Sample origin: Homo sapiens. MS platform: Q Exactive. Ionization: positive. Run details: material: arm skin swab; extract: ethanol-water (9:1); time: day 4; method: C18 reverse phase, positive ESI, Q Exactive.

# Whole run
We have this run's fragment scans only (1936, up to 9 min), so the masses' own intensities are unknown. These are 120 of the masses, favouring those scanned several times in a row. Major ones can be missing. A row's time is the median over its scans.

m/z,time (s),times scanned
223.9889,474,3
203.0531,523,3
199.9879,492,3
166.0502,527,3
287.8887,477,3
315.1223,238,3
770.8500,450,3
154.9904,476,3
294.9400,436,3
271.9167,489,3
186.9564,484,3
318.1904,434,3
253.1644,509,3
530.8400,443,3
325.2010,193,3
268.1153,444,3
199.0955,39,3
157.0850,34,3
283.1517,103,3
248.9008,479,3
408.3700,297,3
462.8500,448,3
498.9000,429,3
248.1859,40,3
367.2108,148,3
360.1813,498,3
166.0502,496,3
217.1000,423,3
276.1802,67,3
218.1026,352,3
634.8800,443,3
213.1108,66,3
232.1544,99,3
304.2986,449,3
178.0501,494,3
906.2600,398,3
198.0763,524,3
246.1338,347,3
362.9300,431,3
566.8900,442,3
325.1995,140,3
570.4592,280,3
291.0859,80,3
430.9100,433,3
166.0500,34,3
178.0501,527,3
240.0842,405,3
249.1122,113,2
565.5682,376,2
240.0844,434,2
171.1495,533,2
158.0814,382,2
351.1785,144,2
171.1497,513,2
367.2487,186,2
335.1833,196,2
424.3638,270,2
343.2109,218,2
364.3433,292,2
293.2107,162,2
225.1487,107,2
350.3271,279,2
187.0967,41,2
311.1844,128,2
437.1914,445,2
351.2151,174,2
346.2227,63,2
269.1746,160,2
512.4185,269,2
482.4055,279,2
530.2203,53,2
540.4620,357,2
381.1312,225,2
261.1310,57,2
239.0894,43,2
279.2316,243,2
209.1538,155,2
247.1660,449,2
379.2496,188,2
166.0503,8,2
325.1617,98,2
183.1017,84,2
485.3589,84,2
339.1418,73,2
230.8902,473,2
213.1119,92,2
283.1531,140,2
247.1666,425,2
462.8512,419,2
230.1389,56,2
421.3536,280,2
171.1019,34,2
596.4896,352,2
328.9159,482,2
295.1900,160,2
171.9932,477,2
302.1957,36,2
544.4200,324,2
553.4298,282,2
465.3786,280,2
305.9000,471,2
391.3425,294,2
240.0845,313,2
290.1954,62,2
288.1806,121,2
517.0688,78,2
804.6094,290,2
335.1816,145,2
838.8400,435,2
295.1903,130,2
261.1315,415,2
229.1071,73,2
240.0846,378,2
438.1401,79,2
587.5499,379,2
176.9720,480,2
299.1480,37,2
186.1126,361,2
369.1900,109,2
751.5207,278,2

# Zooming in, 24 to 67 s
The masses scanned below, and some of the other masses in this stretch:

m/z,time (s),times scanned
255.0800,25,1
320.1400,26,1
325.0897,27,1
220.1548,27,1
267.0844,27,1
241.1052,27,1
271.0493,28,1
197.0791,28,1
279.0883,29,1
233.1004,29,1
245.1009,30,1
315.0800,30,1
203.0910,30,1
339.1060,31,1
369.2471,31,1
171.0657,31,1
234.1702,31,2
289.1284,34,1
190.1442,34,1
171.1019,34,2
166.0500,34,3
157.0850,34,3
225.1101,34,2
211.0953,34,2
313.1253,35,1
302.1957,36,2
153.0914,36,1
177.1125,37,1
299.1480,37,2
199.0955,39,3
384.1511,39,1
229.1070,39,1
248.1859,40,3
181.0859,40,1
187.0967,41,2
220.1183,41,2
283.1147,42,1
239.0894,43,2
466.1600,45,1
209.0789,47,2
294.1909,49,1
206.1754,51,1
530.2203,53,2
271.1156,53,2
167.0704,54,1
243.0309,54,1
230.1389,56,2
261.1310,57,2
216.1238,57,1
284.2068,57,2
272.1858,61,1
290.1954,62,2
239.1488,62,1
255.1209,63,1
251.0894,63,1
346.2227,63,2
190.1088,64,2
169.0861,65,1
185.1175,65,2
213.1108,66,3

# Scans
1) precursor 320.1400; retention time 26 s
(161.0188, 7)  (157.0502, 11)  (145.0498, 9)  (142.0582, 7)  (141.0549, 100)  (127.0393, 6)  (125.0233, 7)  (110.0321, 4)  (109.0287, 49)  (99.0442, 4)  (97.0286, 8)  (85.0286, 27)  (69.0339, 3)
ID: Small ions: 109.0287 C6H5O2+, 85.0286 C4H5O2+.

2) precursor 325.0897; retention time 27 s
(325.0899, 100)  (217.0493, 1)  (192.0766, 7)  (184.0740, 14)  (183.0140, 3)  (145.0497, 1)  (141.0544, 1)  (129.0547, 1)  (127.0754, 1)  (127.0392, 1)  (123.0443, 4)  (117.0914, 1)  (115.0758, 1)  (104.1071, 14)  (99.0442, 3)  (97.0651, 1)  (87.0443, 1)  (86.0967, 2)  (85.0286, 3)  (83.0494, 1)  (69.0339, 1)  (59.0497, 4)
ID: Small ions: 127.0392 C6H7O3+, 117.0914 C6H13O2+, 115.0758 C6H11O2+, 104.1071 C5H14NO+, 97.0651 C6H9O+, 87.0443 C4H7O2+, 86.0967 C5H12N+, 85.0286 C4H5O2+, 83.0494 C5H7O+, 69.0339 C4H5O+, 59.0497 C3H7O+. Often a marker: 104.1071 (choline); isomers are possible.

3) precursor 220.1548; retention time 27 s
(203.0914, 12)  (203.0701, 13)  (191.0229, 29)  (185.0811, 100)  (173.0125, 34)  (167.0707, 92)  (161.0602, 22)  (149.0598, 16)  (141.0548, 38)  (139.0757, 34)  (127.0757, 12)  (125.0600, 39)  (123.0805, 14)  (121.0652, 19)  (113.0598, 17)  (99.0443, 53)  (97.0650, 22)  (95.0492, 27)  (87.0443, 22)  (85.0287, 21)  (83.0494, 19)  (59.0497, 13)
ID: Tentative composition C10H22NO4+. This scan alone may not settle the call. (p = 0.87).
Peaks:
59.0497 C3H7O+
83.0494 C5H7O+
85.0287 C4H5O2+
87.0443 C4H7O2+
95.0492 C6H7O+
97.0650 C6H9O+
99.0443 C5H7O2+
113.0598 C6H9O2+
121.0652 C8H9O+
125.0600 C7H9O2+
127.0757 C7H11O2+
139.0757 C8H11O2+

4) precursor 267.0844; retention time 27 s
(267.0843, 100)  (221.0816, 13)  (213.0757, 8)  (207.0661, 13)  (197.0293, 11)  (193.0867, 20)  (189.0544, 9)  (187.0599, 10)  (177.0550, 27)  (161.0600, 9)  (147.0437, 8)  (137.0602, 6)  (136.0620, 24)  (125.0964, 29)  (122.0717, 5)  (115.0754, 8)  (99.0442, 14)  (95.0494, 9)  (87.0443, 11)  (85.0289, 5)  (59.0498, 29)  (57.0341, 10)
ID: Tentative composition C11H16NaO6+. This scan alone may not settle the call. (p = 0.74).
Peaks:
57.0341 C3H5O+
59.0498 C3H7O+
85.0289 C4H5O2+
87.0443 C4H7O2+
95.0494 C6H7O+
99.0442 C5H7O2+
115.0754 C6H11O2+
137.0602 C8H9O2+
147.0437 C9H7O2+
161.0600 C10H9O2+
177.0550 C10H9O3+
187.0599 C8H11O5+ (C3H5NaO lost)
189.0544 C11H9O3+
193.0867 C11H13O3+
207.0661 C11H11O4+
213.0757 C10H13O5+ (CH3NaO lost)
267.0843 precursor

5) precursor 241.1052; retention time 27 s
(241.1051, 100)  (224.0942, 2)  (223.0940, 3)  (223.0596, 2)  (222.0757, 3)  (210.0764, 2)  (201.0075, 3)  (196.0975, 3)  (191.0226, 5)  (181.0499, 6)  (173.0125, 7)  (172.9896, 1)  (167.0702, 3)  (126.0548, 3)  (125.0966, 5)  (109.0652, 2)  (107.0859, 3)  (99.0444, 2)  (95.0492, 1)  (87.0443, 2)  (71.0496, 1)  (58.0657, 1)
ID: Mass differences fit H2O to 223.0940. Small ions: 99.0444 C5H7O2+, 87.0443 C4H7O2+, 71.0496 C4H7O+, 58.0657 C3H8N+.

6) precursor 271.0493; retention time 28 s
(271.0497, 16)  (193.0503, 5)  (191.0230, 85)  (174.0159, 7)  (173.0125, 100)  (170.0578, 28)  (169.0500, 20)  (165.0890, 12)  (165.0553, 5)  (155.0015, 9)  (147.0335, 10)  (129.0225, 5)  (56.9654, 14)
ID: Reads as metal adduct ion. (p = 0.67)

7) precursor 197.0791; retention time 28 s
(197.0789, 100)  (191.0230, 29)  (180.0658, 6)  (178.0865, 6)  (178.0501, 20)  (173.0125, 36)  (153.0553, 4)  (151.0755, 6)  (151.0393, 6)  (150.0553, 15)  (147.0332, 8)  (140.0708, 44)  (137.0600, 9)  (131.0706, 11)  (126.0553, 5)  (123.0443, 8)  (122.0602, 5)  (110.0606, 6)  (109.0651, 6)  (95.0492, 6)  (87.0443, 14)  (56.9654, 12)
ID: Tentative composition C8H14NaO4+. This scan alone may not settle the call.

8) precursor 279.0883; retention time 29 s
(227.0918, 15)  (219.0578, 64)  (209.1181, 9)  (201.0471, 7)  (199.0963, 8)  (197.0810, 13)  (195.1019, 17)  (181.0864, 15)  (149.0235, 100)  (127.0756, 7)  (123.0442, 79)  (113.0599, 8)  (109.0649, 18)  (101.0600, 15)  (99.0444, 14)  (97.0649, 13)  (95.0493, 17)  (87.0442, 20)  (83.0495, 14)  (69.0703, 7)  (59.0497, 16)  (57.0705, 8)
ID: Small ions: 127.0756 C7H11O2+, 101.0600 C5H9O2+, 99.0444 C5H7O2+, 87.0442 C4H7O2+, 83.0495 C5H7O+, 69.0703 C5H9+, 59.0497 C3H7O+, 57.0705 C4H9+.

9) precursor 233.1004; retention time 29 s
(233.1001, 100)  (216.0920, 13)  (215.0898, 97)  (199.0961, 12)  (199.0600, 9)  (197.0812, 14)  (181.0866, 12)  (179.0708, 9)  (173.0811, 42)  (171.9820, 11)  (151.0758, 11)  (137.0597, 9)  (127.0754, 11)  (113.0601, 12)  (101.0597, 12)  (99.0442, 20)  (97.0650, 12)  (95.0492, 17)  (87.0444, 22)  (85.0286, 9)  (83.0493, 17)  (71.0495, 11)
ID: Tentative composition C8H18NaO6+. (p = 0.56).
Peaks:
71.0495 C4H7O+
83.0493 C5H7O+
85.0286 C4H5O2+
87.0444 C4H7O2+
95.0492 C6H7O+
97.0650 C6H9O+
99.0442 C5H7O2+
101.0597 C5H9O2+
113.0601 C6H9O2+
127.0754 C7H11O2+
137.0597 C8H9O2+
173.0811 C8H13O4+
215.0898 C8H16NaO5+ (H2O lost)
233.1001 precursor

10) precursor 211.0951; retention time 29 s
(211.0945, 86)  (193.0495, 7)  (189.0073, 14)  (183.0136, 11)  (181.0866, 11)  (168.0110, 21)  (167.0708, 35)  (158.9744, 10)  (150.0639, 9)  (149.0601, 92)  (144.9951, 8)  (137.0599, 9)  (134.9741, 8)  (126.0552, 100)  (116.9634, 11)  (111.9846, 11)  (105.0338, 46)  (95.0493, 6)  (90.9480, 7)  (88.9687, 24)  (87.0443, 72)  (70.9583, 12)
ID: Small ions: 87.0443 C4H7O2+.

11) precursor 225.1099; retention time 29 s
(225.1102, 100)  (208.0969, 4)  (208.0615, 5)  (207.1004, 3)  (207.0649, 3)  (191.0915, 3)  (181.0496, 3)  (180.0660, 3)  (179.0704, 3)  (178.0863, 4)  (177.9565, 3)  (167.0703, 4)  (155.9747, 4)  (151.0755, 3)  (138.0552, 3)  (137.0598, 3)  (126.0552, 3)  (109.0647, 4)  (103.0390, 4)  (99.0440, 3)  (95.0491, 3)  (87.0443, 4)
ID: Ion C10H18NaO4+, likely [M+Na]+ of C10H18O4; structure open.

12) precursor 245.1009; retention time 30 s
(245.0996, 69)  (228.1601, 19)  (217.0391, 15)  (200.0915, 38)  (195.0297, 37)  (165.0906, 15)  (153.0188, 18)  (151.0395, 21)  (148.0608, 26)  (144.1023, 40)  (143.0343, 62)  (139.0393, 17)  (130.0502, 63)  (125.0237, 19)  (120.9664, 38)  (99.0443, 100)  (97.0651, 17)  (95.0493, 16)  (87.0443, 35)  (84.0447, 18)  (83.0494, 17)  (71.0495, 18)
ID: Tentative composition C9H18NaO6+. This scan alone may not settle the call.

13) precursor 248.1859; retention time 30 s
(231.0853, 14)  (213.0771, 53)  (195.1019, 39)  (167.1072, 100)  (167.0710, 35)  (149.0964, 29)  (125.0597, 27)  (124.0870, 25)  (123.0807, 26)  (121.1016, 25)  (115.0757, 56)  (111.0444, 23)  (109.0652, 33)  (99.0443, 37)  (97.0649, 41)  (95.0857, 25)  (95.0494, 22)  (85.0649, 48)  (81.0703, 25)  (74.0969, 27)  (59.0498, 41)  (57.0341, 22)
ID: Tentative composition C12H26NO4+. (p = 0.81).
Peaks:
57.0341 C3H5O+
59.0498 C3H7O+
81.0703 C6H9+
85.0649 C5H9O+
95.0494 C6H7O+
95.0857 C7H11+
97.0649 C6H9O+
99.0443 C5H7O2+
109.0652 C7H9O+
111.0444 C6H7O2+
115.0757 C6H11O2+
125.0597 C7H9O2+
149.0964 C10H13O+
167.1072 C10H15O2+

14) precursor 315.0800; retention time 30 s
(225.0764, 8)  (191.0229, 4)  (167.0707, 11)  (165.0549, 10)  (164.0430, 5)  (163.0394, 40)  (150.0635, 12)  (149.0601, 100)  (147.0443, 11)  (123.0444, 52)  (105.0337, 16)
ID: Small ions: 123.0444 C7H7O2+. Candidate ion formulas, none certain: C10H16N2NaO8+, score 0.39.

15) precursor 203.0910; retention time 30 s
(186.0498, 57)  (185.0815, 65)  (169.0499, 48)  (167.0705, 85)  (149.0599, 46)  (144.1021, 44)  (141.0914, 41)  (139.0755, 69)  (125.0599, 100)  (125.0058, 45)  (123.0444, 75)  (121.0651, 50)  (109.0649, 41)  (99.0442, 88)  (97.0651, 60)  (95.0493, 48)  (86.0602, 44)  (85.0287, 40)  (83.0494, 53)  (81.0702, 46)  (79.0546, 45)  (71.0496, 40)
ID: Ion C9H15O5+, likely [M+H]+ of C9H14O5; structure open. (p = 0.72).
Peaks:
71.0496 C4H7O+
79.0546 C6H7+
81.0702 C6H9+
83.0494 C5H7O+
85.0287 C4H5O2+
95.0493 C6H7O+
97.0651 C6H9O+
99.0442 C5H7O2+
109.0649 C7H9O+ (C2H6O4 lost)
121.0651 C8H9O+
123.0444 C7H7O2+
125.0599 C7H9O2+ (C2H6O3 lost)
139.0755 C8H11O2+ (CH2O2 + H2O lost)
141.0914 C8H13O2+ (CH2O3 lost)
149.0599 C9H9O2+ (3 H2O lost)
167.0705 C9H11O3+ (2 H2O lost)
169.0499 C8H9O4+
185.0815 C9H13O4+ (H2O lost)

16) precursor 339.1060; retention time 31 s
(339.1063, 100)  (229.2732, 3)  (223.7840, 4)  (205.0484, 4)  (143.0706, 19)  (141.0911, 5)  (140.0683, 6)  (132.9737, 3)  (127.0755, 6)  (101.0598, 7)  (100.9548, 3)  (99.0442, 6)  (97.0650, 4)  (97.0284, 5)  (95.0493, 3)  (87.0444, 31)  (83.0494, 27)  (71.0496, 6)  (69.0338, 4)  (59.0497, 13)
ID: Tentative composition C14H20NaO8+. This scan alone may not settle the call. (p = 0.71).
Peaks:
59.0497 C3H7O+
69.0338 C4H5O+
71.0496 C4H7O+
83.0494 C5H7O+
87.0444 C4H7O2+
95.0493 C6H7O+
97.0284 C5H5O2+
97.0650 C6H9O+
99.0442 C5H7O2+
101.0598 C5H9O2+
127.0755 C7H11O2+
141.0911 C8H13O2+
143.0706 C7H11O3+
205.0484 C9H10NaO4+
339.1063 precursor

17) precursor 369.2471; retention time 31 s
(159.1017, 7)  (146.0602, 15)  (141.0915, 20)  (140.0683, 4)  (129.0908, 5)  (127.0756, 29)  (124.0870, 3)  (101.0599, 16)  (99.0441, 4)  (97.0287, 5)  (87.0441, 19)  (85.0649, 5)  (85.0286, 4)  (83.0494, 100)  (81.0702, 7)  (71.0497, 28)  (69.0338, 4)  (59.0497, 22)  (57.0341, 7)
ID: Tentative composition C17H37O8+. (p = 0.58).
Possible structures for C17H36O8 [M+H]+ (probability):
OCCCOCC(COCCCO)(COCCCO)COCCCO (13%)
pentaerythritol propoxylate (5/4 PO/OH), CC(O)COCC(COCC(C)O)(COCC(C)O)COCC(C)O (13%)
none of these (74%)
Peaks:
57.0341 C3H5O+
59.0497 C3H7O+
71.0497 C4H7O+
81.0702 C6H9+
83.0494 C5H7O+
85.0286 C4H5O2+
85.0649 C5H9O+
87.0441 C4H7O2+
97.0287 C5H5O2+
101.0599 C5H9O2+
127.0756 C7H11O2+
129.0908 C7H13O2+
141.0915 C8H13O2+
159.1017 C8H15O3+

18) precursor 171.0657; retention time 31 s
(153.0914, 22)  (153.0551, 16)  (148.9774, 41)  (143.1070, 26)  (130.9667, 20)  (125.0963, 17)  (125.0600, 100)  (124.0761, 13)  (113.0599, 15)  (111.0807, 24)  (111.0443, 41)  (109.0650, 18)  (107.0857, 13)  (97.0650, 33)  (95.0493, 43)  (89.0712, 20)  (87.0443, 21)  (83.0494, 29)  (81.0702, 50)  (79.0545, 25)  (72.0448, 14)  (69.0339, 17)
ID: Ion C8H11O4+, likely [M+H]+ of C8H10O4; structure open. (p = 0.81).
Peaks:
69.0339 C4H5O+
79.0545 C6H7+ (C2H4O4 lost)
81.0702 C6H9+ (C2H2O4 lost)
83.0494 C5H7O+ (C3H4O3 lost)
87.0443 C4H7O2+ (C4H4O2 lost)
95.0493 C6H7O+ (C2H4O3 lost)
97.0650 C6H9O+ (C2H2O3 lost)
109.0650 C7H9O+ (CH2O3 lost)
111.0443 C6H7O2+ (C2H4O2 lost)
113.0599 C6H9O2+ (C2H2O2 lost)
125.0600 C7H9O2+ (CH2O2 lost)
153.0551 C8H9O3+ (H2O lost)

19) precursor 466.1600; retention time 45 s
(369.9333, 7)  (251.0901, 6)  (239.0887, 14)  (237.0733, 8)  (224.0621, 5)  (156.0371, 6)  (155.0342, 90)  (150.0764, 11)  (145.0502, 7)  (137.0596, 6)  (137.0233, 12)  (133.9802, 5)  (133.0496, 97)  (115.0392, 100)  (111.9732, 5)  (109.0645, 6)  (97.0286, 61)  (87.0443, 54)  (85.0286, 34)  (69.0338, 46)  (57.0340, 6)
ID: Small ions: 115.0392 C5H7O3+, 97.0286 C5H5O2+, 87.0443 C4H7O2+, 85.0286 C4H5O2+, 69.0338 C4H5O+, 57.0340 C3H5O+. Candidate ion formulas, none certain: C24H24N3O7+, score 0.16.

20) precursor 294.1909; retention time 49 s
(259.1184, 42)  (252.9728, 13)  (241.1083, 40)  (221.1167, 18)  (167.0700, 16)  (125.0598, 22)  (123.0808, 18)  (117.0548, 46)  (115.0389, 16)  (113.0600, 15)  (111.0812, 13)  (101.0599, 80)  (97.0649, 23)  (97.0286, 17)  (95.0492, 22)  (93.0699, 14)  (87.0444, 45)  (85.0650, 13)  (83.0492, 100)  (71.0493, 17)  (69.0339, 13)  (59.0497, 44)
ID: Tentative composition C13H28NO6+. Another ion of the same compound would help confirm this. (p = 0.53).
Peaks:
59.0497 C3H7O+
69.0339 C4H5O+
71.0493 C4H7O+
83.0492 C5H7O+
85.0650 C5H9O+
87.0444 C4H7O2+
93.0699 C7H9+
95.0492 C6H7O+
97.0286 C5H5O2+
97.0649 C6H9O+
101.0599 C5H9O2+
111.0812 C7H11O+
113.0600 C6H9O2+
115.0389 C5H7O3+
117.0548 C5H9O3+
125.0598 C7H9O2+

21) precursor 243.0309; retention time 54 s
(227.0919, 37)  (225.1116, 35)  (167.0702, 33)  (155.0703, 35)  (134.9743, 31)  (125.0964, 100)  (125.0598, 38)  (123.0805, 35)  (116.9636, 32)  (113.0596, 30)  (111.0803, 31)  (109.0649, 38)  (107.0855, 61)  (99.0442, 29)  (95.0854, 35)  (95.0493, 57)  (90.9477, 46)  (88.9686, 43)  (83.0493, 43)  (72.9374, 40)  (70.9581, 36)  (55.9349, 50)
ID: Small ions: 107.0855 C8H11+.

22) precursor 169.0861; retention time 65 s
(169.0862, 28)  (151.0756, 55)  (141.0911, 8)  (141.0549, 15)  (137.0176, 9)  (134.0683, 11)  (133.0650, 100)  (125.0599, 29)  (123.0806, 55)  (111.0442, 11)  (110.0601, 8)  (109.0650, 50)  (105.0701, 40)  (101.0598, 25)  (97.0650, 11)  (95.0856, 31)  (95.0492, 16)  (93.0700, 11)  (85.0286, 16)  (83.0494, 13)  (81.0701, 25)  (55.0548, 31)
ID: Ion formula C9H13O3+; adduct and structure open. (p = 1.00).
Peaks:
55.0548 C4H7+
81.0701 C6H9+ (C3H4O3 lost)
83.0494 C5H7O+ (C4H6O2 lost)
85.0286 C4H5O2+ (C5H8O lost)
93.0700 C7H9+ (C2H4O3 lost)
95.0492 C6H7O+ (C3H6O2 lost)
95.0856 C7H11+ (C2H2O3 lost)
97.0650 C6H9O+ (C3H4O2 lost)
101.0598 C5H9O2+ (C4H4O lost)
105.0701 C8H9+ (CH2O2 + H2O lost)
109.0650 C7H9O+ (C2H4O2 lost)
111.0442 C6H7O2+ (C3H6O lost)
125.0599 C7H9O2+ (C2H4O lost)
133.0650 C9H9O+ (2 H2O lost)
141.0549 C7H9O3+ (C2H4 lost)
141.0911 C8H13O2+ (CO lost)
151.0756 C9H11O2+ (H2O lost)
169.0862 precursor

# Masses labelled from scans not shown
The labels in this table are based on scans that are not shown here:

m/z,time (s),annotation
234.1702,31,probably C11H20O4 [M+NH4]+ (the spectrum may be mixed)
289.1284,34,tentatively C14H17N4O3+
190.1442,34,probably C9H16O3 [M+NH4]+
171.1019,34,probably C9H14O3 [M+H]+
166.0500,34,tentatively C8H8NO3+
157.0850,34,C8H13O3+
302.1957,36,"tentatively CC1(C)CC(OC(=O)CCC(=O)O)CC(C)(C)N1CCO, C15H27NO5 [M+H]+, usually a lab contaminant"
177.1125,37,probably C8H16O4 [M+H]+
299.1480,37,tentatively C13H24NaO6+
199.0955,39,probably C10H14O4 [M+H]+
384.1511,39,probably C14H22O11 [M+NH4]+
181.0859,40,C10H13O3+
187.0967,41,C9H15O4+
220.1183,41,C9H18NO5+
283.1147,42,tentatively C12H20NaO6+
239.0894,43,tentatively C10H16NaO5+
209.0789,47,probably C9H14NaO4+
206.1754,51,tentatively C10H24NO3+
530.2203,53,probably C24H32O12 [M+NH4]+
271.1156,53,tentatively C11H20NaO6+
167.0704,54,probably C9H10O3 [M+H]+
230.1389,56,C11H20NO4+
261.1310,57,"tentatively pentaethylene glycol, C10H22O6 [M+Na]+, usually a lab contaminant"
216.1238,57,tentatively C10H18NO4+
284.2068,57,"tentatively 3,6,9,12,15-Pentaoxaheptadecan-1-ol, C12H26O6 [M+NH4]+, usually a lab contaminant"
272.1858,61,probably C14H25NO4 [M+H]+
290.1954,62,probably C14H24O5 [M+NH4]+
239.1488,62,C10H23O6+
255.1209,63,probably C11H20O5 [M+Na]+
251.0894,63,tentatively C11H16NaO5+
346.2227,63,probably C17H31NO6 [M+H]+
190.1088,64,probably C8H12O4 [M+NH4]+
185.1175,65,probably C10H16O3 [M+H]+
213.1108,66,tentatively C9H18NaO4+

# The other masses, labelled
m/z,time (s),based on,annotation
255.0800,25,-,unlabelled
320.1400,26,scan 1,unlabelled
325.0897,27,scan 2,unlabelled
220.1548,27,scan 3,tentatively C10H22NO4+
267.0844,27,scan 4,tentatively C11H16NaO6+
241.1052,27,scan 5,unlabelled
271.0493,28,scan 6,probably a metal adduct ion
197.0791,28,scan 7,tentatively C8H14NaO4+
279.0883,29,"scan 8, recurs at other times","unlabelled (perhaps background, or a peak's tail)"
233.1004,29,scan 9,tentatively C8H18NaO6+
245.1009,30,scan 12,tentatively C9H18NaO6+
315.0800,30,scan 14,unlabelled
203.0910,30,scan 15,probably C9H14O5 [M+H]+
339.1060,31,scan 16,tentatively C14H20NaO8+
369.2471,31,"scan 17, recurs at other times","tentatively C17H37O8+ (perhaps background, or a peak's tail)"
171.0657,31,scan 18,probably C8H10O4 [M+H]+
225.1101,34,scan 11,probably C10H18O4 [M+Na]+
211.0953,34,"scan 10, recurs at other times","unlabelled (perhaps background, or a peak's tail)"
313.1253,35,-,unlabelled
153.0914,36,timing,probably [M+H-H2O]+ of the molecule that gives 171.1019 (C9H14O3)
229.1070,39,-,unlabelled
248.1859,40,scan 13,tentatively C12H26NO4+
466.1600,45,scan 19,unlabelled
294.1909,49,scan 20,tentatively C13H28NO6+
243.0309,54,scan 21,unlabelled
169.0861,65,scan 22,C9H13O3+

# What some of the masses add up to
- At 34 s, 2 masses probably come from one molecule, C9H14O3: 171.1019 [M+H]+ and 153.0914 [M+H-H2O]+.